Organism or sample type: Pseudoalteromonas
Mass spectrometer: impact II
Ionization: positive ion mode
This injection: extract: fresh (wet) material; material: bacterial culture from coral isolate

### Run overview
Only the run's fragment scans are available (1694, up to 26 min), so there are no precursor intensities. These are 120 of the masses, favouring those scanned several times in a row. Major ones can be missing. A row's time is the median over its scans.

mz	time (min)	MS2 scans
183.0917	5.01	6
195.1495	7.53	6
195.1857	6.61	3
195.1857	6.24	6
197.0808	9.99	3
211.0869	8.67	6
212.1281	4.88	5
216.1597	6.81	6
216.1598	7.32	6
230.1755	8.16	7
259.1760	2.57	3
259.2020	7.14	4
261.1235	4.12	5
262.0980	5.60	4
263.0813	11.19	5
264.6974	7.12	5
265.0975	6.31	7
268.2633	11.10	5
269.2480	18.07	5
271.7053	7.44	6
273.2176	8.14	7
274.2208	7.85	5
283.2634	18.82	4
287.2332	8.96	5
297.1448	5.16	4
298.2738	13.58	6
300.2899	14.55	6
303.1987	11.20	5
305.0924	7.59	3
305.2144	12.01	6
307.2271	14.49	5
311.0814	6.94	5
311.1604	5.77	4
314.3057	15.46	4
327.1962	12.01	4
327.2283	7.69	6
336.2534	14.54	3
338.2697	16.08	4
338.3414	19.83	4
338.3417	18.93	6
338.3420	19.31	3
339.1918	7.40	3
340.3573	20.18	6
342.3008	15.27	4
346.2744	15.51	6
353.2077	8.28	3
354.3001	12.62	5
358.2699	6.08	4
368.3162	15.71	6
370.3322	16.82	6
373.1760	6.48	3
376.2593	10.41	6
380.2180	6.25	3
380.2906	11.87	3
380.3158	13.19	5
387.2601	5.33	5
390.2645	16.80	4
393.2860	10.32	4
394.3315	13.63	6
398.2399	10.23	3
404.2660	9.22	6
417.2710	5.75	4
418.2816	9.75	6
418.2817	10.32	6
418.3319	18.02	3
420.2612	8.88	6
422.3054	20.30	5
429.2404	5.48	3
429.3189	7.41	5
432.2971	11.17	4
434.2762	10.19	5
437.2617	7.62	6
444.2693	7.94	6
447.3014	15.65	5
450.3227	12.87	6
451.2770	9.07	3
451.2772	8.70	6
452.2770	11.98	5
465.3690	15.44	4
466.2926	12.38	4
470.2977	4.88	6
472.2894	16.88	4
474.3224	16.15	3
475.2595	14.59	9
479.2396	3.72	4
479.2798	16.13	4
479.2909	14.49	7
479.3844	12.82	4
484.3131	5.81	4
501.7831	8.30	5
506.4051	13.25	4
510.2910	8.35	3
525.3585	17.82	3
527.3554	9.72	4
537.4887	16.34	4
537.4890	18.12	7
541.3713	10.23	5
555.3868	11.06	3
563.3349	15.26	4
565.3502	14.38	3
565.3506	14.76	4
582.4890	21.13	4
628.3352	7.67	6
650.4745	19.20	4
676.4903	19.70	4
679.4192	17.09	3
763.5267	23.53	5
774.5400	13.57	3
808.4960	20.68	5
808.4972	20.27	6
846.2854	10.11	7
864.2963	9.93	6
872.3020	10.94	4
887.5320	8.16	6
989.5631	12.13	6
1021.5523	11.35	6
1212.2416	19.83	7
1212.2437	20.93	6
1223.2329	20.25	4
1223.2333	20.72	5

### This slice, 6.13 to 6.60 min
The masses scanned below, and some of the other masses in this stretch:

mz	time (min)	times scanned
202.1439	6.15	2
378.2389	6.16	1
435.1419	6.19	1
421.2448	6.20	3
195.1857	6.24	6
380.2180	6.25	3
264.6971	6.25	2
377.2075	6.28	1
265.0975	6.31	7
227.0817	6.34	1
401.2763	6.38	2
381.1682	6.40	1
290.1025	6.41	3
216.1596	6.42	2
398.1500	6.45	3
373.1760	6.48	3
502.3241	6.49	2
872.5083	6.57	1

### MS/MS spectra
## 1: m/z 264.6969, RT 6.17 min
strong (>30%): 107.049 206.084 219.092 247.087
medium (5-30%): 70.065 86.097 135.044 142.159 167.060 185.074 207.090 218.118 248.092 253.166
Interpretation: No confident formula. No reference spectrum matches.

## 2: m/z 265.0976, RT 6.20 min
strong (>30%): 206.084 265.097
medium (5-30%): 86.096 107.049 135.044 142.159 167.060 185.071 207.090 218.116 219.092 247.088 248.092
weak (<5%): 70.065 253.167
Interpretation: [M+H]+ of C16H12N2O2; best candidate, uncertain: Perlolyrine, OCc1ccc(-c2nccc3c2[nH]c2ccccc23)o1. Confidence 0.51.
Chance of each structure for C16H12N2O2 [M+H]+:
- Perlolyrine, OCc1ccc(-c2nccc3c2[nH]c2ccccc23)o1 0.51
- none of these 0.49
Fragment ions:
- 107.049 C7H7O+
- 135.044 C8H7O2+
- 167.060 C11H7N2+ loss of C5H6O2
- 185.071 C11H9N2O+ loss of C5H4O
- 206.084 C14H10N2+•
- 219.092 C15H11N2+ loss of CH2O2
- 265.097 precursor

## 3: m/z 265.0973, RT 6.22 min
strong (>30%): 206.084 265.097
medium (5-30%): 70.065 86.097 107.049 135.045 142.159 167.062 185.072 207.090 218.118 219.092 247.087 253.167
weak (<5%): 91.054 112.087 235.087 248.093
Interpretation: [M+H]+ of C16H12N2O2; best candidate, uncertain: Perlolyrine, OCc1ccc(-c2nccc3c2[nH]c2ccccc23)o1. Confidence 0.51.
Chance of each structure for C16H12N2O2 [M+H]+:
- Perlolyrine, OCc1ccc(-c2nccc3c2[nH]c2ccccc23)o1 0.51
- none of these 0.49
Fragment ions:
- 91.054 C7H7+
- 107.049 C7H7O+
- 135.045 C8H7O2+
- 206.084 C14H10N2+•
- 219.092 C15H11N2+ loss of CH2O2
- 235.087 C15H11N2O+ loss of CH2O
- 247.087 C16H11N2O+ loss of H2O
- 265.097 precursor

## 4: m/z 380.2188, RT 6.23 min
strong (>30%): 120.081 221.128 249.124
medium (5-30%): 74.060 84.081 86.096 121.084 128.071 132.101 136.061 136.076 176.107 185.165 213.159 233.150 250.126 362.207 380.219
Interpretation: Tentatively Phe-Leu-Thr, CC(C)CC(NC(=O)C(N)Cc1ccccc1)C(=O)NC(C(=O)O)C(C)O or a related isomer (C19H29N3O5, [M+H]+). Confidence 0.52.
Fragment ions:
- 74.060 C3H8NO+
- 84.081 C5H10N+
- 86.096 C5H12N+
- 120.081 C8H10N+
- 128.071 C6H10NO2+
- 132.101 C6H14NO2+
- 136.061 C4H10NO4+
- 136.076 C8H10NO+
- 176.107 C11H14NO+
- 185.165 C10H21N2O+
- 213.159 C11H21N2O2+
- 221.128 C12H17N2O2+
- 233.150 C10H21N2O4+
- 249.124 C13H17N2O3+
- 362.207 C19H28N3O4+ loss of H2O
- 380.219 precursor

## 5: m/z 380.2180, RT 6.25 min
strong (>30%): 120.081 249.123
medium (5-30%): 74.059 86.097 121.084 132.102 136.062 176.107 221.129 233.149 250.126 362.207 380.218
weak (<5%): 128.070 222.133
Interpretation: Tentatively Phe-Leu-Thr, CC(C)CC(NC(=O)C(N)Cc1ccccc1)C(=O)NC(C(=O)O)C(C)O or a related isomer (C19H29N3O5, [M+H]+). Confidence 0.52.
Fragment ions:
- 74.059 C3H8NO+
- 86.097 C5H12N+
- 120.081 C8H10N+
- 132.102 C6H14NO2+
- 176.107 C11H14NO+
- 221.129 C12H17N2O2+
- 233.149 C10H21N2O4+
- 249.123 C13H17N2O3+
- 362.207 C19H28N3O4+ loss of H2O
- 380.218 precursor

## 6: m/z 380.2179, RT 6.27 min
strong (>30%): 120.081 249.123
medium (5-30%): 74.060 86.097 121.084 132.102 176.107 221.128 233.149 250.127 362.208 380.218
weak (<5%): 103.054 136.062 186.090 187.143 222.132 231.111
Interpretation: Tentatively Phe-Leu-Thr, CC(C)CC(NC(=O)C(N)Cc1ccccc1)C(=O)NC(C(=O)O)C(C)O or a related isomer (C19H29N3O5, [M+H]+). Confidence 0.52.
Fragment ions:
- 74.060 C3H8NO+
- 86.097 C5H12N+
- 120.081 C8H10N+
- 132.102 C6H14NO2+
- 176.107 C11H14NO+
- 221.128 C12H17N2O2+
- 233.149 C10H21N2O4+
- 249.123 C13H17N2O3+
- 362.208 C19H28N3O4+ loss of H2O
- 380.218 precursor

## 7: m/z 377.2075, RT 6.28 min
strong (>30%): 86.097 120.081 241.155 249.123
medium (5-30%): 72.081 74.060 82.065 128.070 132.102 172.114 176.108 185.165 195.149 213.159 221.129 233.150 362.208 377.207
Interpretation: Tentative composition C20H29N2O5+. Confidence 0.65.
Fragment ions:
- 72.081 C4H10N+
- 74.060 C3H8NO+
- 82.065 C5H8N+
- 86.097 C5H12N+
- 120.081 C8H10N+
- 128.070 C6H10NO2+
- 132.102 C6H14NO2+
- 176.108 C11H14NO+
- 185.165 C10H21N2O+
- 195.149 C11H19N2O+
- 213.159 C11H21N2O2+
- 221.129 C12H17N2O2+
- 233.150 C10H21N2O4+
- 241.155 C12H21N2O3+
- 249.123 C13H17N2O3+
- 377.207 precursor

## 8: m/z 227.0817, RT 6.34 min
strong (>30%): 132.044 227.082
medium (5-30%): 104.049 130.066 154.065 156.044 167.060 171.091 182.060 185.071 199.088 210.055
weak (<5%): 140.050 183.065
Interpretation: Ion C13H11N2O2+, likely [M+H]+ of C13H10N2O2; structure open. Confidence 0.97.
Chance of each structure for C13H10N2O2 [M+H]+:
- 5-hydroxy-3-(1H-pyrrol-2-ylmethylidene)-1H-indol-2-one, O=C1Nc2ccc(O)cc2C1=Cc1ccc[nH]1 0.06
- 4-hydroxy-3-(1H-pyrrol-2-ylmethylidene)-1H-indol-2-one, O=C1Nc2cccc(O)c2C1=Cc1ccc[nH]1 0.04
- none of these 0.90
Fragment ions:
- 104.049 C7H6N+
- 130.066 C9H8N+ loss of C4H3NO2
- 132.044 C8H6NO+ loss of C5H5NO
- 140.050 C10H6N+ loss of C3H5NO2
- 154.065 C11H8N+ loss of C2H3NO2
- 156.044 C10H6NO+ loss of C3H5NO
- 167.060 C11H7N2+ loss of C2H4O2
- 171.091 C11H11N2+ loss of C2O2
- 182.060 C12H8NO+ loss of CH3NO
- 185.071 C11H9N2O+ loss of C2H2O
- 210.055 C13H8NO2+ loss of NH3
- 227.082 precursor

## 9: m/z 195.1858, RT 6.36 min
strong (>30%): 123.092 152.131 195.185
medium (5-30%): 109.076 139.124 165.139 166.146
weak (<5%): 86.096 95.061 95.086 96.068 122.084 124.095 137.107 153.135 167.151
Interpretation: The ion is C12H23N2+. Confidence 1.00. Likely class: Azoles.
Fragment ions:
- 86.096 C5H12N+
- 95.061 C5H7N2+
- 95.086 C7H11+
- 109.076 C6H9N2+ loss of C6H14
- 123.092 C7H11N2+ loss of C5H12
- 137.107 C8H13N2+ loss of C4H10
- 139.124 C8H15N2+ loss of C4H8
- 165.139 C10H17N2+ loss of C2H6
- 195.185 precursor

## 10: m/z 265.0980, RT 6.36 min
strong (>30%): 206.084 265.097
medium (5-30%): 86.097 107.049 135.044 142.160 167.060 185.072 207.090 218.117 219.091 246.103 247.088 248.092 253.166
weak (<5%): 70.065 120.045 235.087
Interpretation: Ion C16H13N2O2+, likely [M+H]+ of C16H12N2O2; structure open. Confidence 0.97.
Chance of each structure for C16H12N2O2 [M+H]+:
- Perlolyrine, OCc1ccc(-c2nccc3c2[nH]c2ccccc23)o1 0.39
- [2-(9H-pyrido[3,4-b]indol-1-yl)furan-3-yl]methanol, OCc1ccoc1-c1nccc2c1[nH]c1ccccc12 0.20
- OCc1ccc(-c2nccc3[nH]c4ccccc4c23)o1 0.11
- [1-(furan-3-yl)-9H-pyrido[3,4-b]indol-6-yl]methanol, OCc1ccc2[nH]c3c(-c4ccoc4)nccc3c2c1 0.05
- none of these 0.25
Fragment ions:
- 107.049 C7H7O+
- 120.045 C7H6NO+
- 135.044 C8H7O2+
- 167.060 C11H7N2+ loss of C5H6O2
- 185.072 C11H9N2O+ loss of C5H4O
- 206.084 C14H10N2+•
- 219.091 C15H11N2+ loss of CH2O2
- 235.087 C15H11N2O+ loss of CH2O
- 247.088 C16H11N2O+ loss of H2O
- 265.097 precursor

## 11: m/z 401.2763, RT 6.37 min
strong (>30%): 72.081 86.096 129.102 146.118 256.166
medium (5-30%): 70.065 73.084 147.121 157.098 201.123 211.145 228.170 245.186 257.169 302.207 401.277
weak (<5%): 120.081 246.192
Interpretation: Ion C19H37N4O5+, likely [M+H]+ of C19H36N4O5; structure open. Confidence 0.99. Likely class: Polypeptides.
Fragment ions:
- 70.065 C4H8N+
- 72.081 C4H10N+
- 86.096 C5H12N+
- 120.081 C8H10N+
- 129.102 C6H13N2O+
- 146.118 C7H16NO2+
- 157.098 C7H13N2O2+
- 201.123 C9H17N2O3+
- 211.145 C11H19N2O2+
- 228.170 C11H22N3O2+
- 245.186 C12H25N2O3+
- 256.166 C12H22N3O3+
- 302.207 C14H28N3O4+ loss of C5H9NO
- 401.277 precursor

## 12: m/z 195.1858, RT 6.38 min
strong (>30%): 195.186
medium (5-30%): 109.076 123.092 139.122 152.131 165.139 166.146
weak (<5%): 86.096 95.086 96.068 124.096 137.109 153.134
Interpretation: The ion is C12H23N2+. Confidence 1.00. Likely class: Azoles.
Fragment ions:
- 86.096 C5H12N+
- 95.086 C7H11+
- 109.076 C6H9N2+ loss of C6H14
- 123.092 C7H11N2+ loss of C5H12
- 139.122 C8H15N2+ loss of C4H8
- 165.139 C10H17N2+ loss of C2H6
- 195.186 precursor

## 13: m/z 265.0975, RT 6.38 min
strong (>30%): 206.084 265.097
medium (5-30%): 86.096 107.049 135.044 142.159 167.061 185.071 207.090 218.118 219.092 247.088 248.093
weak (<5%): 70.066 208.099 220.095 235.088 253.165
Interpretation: [M+H]+ of C16H12N2O2; best candidate, uncertain: Perlolyrine, OCc1ccc(-c2nccc3c2[nH]c2ccccc23)o1. Confidence 0.53.
Chance of each structure for C16H12N2O2 [M+H]+:
- Perlolyrine, OCc1ccc(-c2nccc3c2[nH]c2ccccc23)o1 0.53
- none of these 0.47
Fragment ions:
- 107.049 C7H7O+
- 135.044 C8H7O2+
- 167.061 C11H7N2+ loss of C5H6O2
- 185.071 C11H9N2O+ loss of C5H4O
- 206.084 C14H10N2+•
- 219.092 C15H11N2+ loss of CH2O2
- 265.097 precursor

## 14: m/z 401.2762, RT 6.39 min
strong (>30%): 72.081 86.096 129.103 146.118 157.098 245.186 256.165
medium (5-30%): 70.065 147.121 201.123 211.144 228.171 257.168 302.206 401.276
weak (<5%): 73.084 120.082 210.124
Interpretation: Ion C19H37N4O5+, likely [M+H]+ of C19H36N4O5; structure open. Confidence 0.99. Likely class: Polypeptides.
Fragment ions:
- 70.065 C4H8N+
- 72.081 C4H10N+
- 86.096 C5H12N+
- 129.103 C6H13N2O+
- 146.118 C7H16NO2+
- 157.098 C7H13N2O2+
- 201.123 C9H17N2O3+
- 211.144 C11H19N2O2+
- 228.171 C11H22N3O2+
- 245.186 C12H25N2O3+
- 256.165 C12H22N3O3+
- 401.276 precursor

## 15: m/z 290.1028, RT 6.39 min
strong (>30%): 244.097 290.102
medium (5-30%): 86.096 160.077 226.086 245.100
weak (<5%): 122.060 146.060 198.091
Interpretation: Ion C15H16NO5+, likely [M+H]+ of C15H15NO5; structure open. Confidence 0.94.
Fragment ions:
- 122.060 C7H8NO+
- 146.060 C9H8NO+
- 198.091 C13H12NO+ loss of C2H4O4
- 226.086 C14H12NO2+ loss of CH2O2 + H2O
- 244.097 C14H14NO3+ loss of CH2O2
- 290.102 precursor

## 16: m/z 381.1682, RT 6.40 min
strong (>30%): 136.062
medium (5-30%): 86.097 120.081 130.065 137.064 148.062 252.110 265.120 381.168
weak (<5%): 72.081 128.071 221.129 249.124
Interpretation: Ion C16H22FN6O4+; neutral C16H21FN6O4, RDBE 9; structure open.
Fragment ions:
- 72.081 C4H10N+
- 86.097 C5H12N+
- 120.081 C8H10N+
- 128.071 C6H10NO2+
- 130.065 C9H8N+
- 136.062 C5H6N5+
- 148.062 C6H6N5+
- 381.168 precursor

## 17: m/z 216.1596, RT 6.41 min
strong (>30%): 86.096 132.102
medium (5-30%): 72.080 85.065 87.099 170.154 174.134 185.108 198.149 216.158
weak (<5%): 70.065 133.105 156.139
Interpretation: Ion C11H22NO3+, likely [M+H]+ of C11H21NO3; structure open. Confidence 0.99. Likely class: Carboxylic acids and derivatives.
Chance of each structure for C11H21NO3 [M+H]+:
- 4-methyl-2-(3-methylbutanoylamino)pentanoic acid, CC(C)CC(=O)NC(CC(C)C)C(=O)O (in silico) 0.05
- 4-methyl-2-(2-methylbutanoylamino)pentanoic acid, CCC(C)C(=O)NC(CC(C)C)C(=O)O 0.05
- none of these 0.90
Fragment ions:
- 70.065 C4H8N+
- 72.080 C4H10N+
- 85.065 C5H9O+
- 86.096 C5H12N+
- 132.102 C6H14NO2+ loss of C5H8O
- 170.154 C10H20NO+ loss of CH2O2
- 198.149 C11H20NO2+ loss of H2O
- 216.158 precursor

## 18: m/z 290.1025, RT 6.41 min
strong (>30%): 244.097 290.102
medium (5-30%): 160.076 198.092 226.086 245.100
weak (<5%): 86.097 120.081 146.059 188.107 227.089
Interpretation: Ion C15H16NO5+, likely [M+H]+ of C15H15NO5; structure open. Confidence 0.94.
Fragment ions:
- 146.059 C9H8NO+
- 160.076 C10H10NO+
- 198.092 C13H12NO+ loss of C2H4O4
- 226.086 C14H12NO2+ loss of CH2O2 + H2O
- 244.097 C14H14NO3+ loss of CH2O2
- 290.102 precursor

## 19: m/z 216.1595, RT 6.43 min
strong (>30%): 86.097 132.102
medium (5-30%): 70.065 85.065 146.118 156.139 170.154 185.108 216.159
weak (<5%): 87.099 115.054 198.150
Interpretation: Ion C11H22NO3+, likely [M+H]+ of C11H21NO3; structure open. Confidence 0.98. Likely class: Carboxylic acids and derivatives.
Chance of each structure for C11H21NO3 [M+H]+:
- 4-methyl-2-(3-methylbutanoylamino)pentanoic acid, CC(C)CC(=O)NC(CC(C)C)C(=O)O (in silico) 0.05
- 4-methyl-2-(2-methylbutanoylamino)pentanoic acid, CCC(C)C(=O)NC(CC(C)C)C(=O)O 0.05
- none of these 0.90
Fragment ions:
- 70.065 C4H8N+
- 85.065 C5H9O+
- 86.097 C5H12N+
- 115.054 C9H7+
- 132.102 C6H14NO2+ loss of C5H8O
- 146.118 C7H16NO2+ loss of C4H6O
- 156.139 C9H18NO+ loss of C2H4O2
- 170.154 C10H20NO+ loss of CH2O2
- 216.159 precursor

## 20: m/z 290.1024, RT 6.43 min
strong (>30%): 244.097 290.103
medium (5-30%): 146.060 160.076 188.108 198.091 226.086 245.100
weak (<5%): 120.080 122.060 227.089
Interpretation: Ion C15H16NO5+, likely [M+H]+ of C15H15NO5; structure open. Confidence 0.93.
Fragment ions:
- 146.060 C9H8NO+
- 160.076 C10H10NO+
- 188.108 C12H14NO+
- 198.091 C13H12NO+ loss of C2H4O4
- 226.086 C14H12NO2+ loss of CH2O2 + H2O
- 244.097 C14H14NO3+ loss of CH2O2
- 290.103 precursor

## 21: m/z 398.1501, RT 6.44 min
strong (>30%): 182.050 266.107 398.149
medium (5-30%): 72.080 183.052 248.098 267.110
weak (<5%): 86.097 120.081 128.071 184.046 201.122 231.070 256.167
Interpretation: [M+H]+ of C16H23N5O5S; best candidate, uncertain: 2-Methylthioribosyl-trans-zeatin, CSc1nc(NCC=C(C)CO)c2ncn(C3OC(CO)C(O)C3O)c2n1. Confidence 0.69.
Chance of each structure for C16H23N5O5S [M+H]+:
- 2-Methylthioribosyl-trans-zeatin, CSc1nc(NCC=C(C)CO)c2ncn(C3OC(CO)C(O)C3O)c2n1 0.69
- none of these 0.31
Fragment ions:
- 72.080 C4H10N+
- 86.097 C5H12N+
- 182.050 C6H8N5S+
- 231.070 C11H11N4S+
- 248.098 C7H14N5O5+
- 266.107 C11H16N5OS+
- 398.149 precursor

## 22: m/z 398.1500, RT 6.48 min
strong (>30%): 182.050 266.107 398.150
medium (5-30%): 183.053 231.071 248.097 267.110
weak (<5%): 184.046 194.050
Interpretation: [M+H]+ of C16H23N5O5S; best candidate, uncertain: 2-Methylthioribosyl-trans-zeatin, CSc1nc(NCC=C(C)CO)c2ncn(C3OC(CO)C(O)C3O)c2n1. Confidence 0.69.
Chance of each structure for C16H23N5O5S [M+H]+:
- 2-Methylthioribosyl-trans-zeatin, CSc1nc(NCC=C(C)CO)c2ncn(C3OC(CO)C(O)C3O)c2n1 0.69
- none of these 0.31
Fragment ions:
- 182.050 C6H8N5S+
- 248.097 C11H14N5S+
- 266.107 C11H16N5OS+
- 398.150 precursor

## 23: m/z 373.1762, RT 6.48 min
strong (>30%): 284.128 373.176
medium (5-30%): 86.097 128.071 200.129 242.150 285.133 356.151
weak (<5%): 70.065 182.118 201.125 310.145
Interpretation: Low-mass fragments fit 128.071 C6H10NO2+, 86.097 C5H12N+. No confident formula. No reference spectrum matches.

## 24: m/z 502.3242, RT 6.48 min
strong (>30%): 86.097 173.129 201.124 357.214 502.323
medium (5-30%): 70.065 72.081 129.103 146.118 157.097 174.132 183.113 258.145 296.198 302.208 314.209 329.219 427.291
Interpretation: Ion C23H44N5O7+, likely [M+H]+ of C23H43N5O7; structure open. Confidence 0.92.
Fragment ions:
- 70.065 C4H8N+
- 72.081 C4H10N+
- 86.097 C5H12N+
- 129.103 C6H13N2O+
- 146.118 C7H16NO2+
- 157.097 C7H13N2O2+
- 173.129 C8H17N2O2+
- 183.113 C9H15N2O2+
- 201.124 C9H17N2O3+
- 258.145 C11H20N3O4+
- 296.198 C15H26N3O3+
- 302.208 C14H28N3O4+
- 357.214 C16H29N4O5+
- 427.291 C21H39N4O5+ loss of C2H5NO2
- 502.323 precursor

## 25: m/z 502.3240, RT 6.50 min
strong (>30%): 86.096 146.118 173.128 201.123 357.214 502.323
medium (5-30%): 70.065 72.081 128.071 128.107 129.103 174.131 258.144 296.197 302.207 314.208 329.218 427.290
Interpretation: Ion C23H44N5O7+, likely [M+H]+ of C23H43N5O7; structure open. Confidence 0.92.
Fragment ions:
- 70.065 C4H8N+
- 72.081 C4H10N+
- 86.096 C5H12N+
- 128.071 C6H10NO2+
- 128.107 C7H14NO+
- 129.103 C6H13N2O+
- 146.118 C7H16NO2+
- 173.128 C8H17N2O2+
- 201.123 C9H17N2O3+
- 258.144 C11H20N3O4+
- 296.197 C15H26N3O3+
- 302.207 C14H28N3O4+
- 314.208 C15H28N3O4+
- 329.218 C15H29N4O4+
- 357.214 C16H29N4O5+
- 427.290 C21H39N4O5+ loss of C2H5NO2
- 502.323 precursor

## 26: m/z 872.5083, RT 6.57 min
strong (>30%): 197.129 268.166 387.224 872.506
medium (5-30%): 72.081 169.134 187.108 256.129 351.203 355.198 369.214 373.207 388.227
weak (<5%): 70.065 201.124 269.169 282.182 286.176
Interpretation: Low-mass fragments fit 169.134 C9H17N2O+, 72.081 C4H10N+, 70.065 C4H8N+. No confident formula. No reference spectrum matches.

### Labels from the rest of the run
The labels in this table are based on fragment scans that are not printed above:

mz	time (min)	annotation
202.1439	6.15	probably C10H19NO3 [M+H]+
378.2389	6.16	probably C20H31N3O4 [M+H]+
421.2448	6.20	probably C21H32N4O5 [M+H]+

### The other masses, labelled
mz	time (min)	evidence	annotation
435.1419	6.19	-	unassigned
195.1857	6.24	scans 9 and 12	C12H23N2+
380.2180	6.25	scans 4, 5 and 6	tentatively Phe-Leu-Thr or an isomer, C19H29N3O5 [M+H]+
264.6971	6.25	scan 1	unassigned
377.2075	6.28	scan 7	tentatively C20H29N2O5+
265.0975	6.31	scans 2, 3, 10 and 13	tentatively Perlolyrine, C16H12N2O2 [M+H]+
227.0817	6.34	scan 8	probably C13H10N2O2 [M+H]+
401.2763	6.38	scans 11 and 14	probably C19H36N4O5 [M+H]+
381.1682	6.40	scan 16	C16H22FN6O4+
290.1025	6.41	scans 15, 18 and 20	probably C15H15NO5 [M+H]+
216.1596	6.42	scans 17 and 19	probably C11H21NO3 [M+H]+
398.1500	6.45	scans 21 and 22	tentatively 2-Methylthioribosyl-trans-zeatin, C16H23N5O5S [M+H]+
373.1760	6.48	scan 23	unassigned
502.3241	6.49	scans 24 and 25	probably C23H43N5O7 [M+H]+
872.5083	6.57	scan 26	unassigned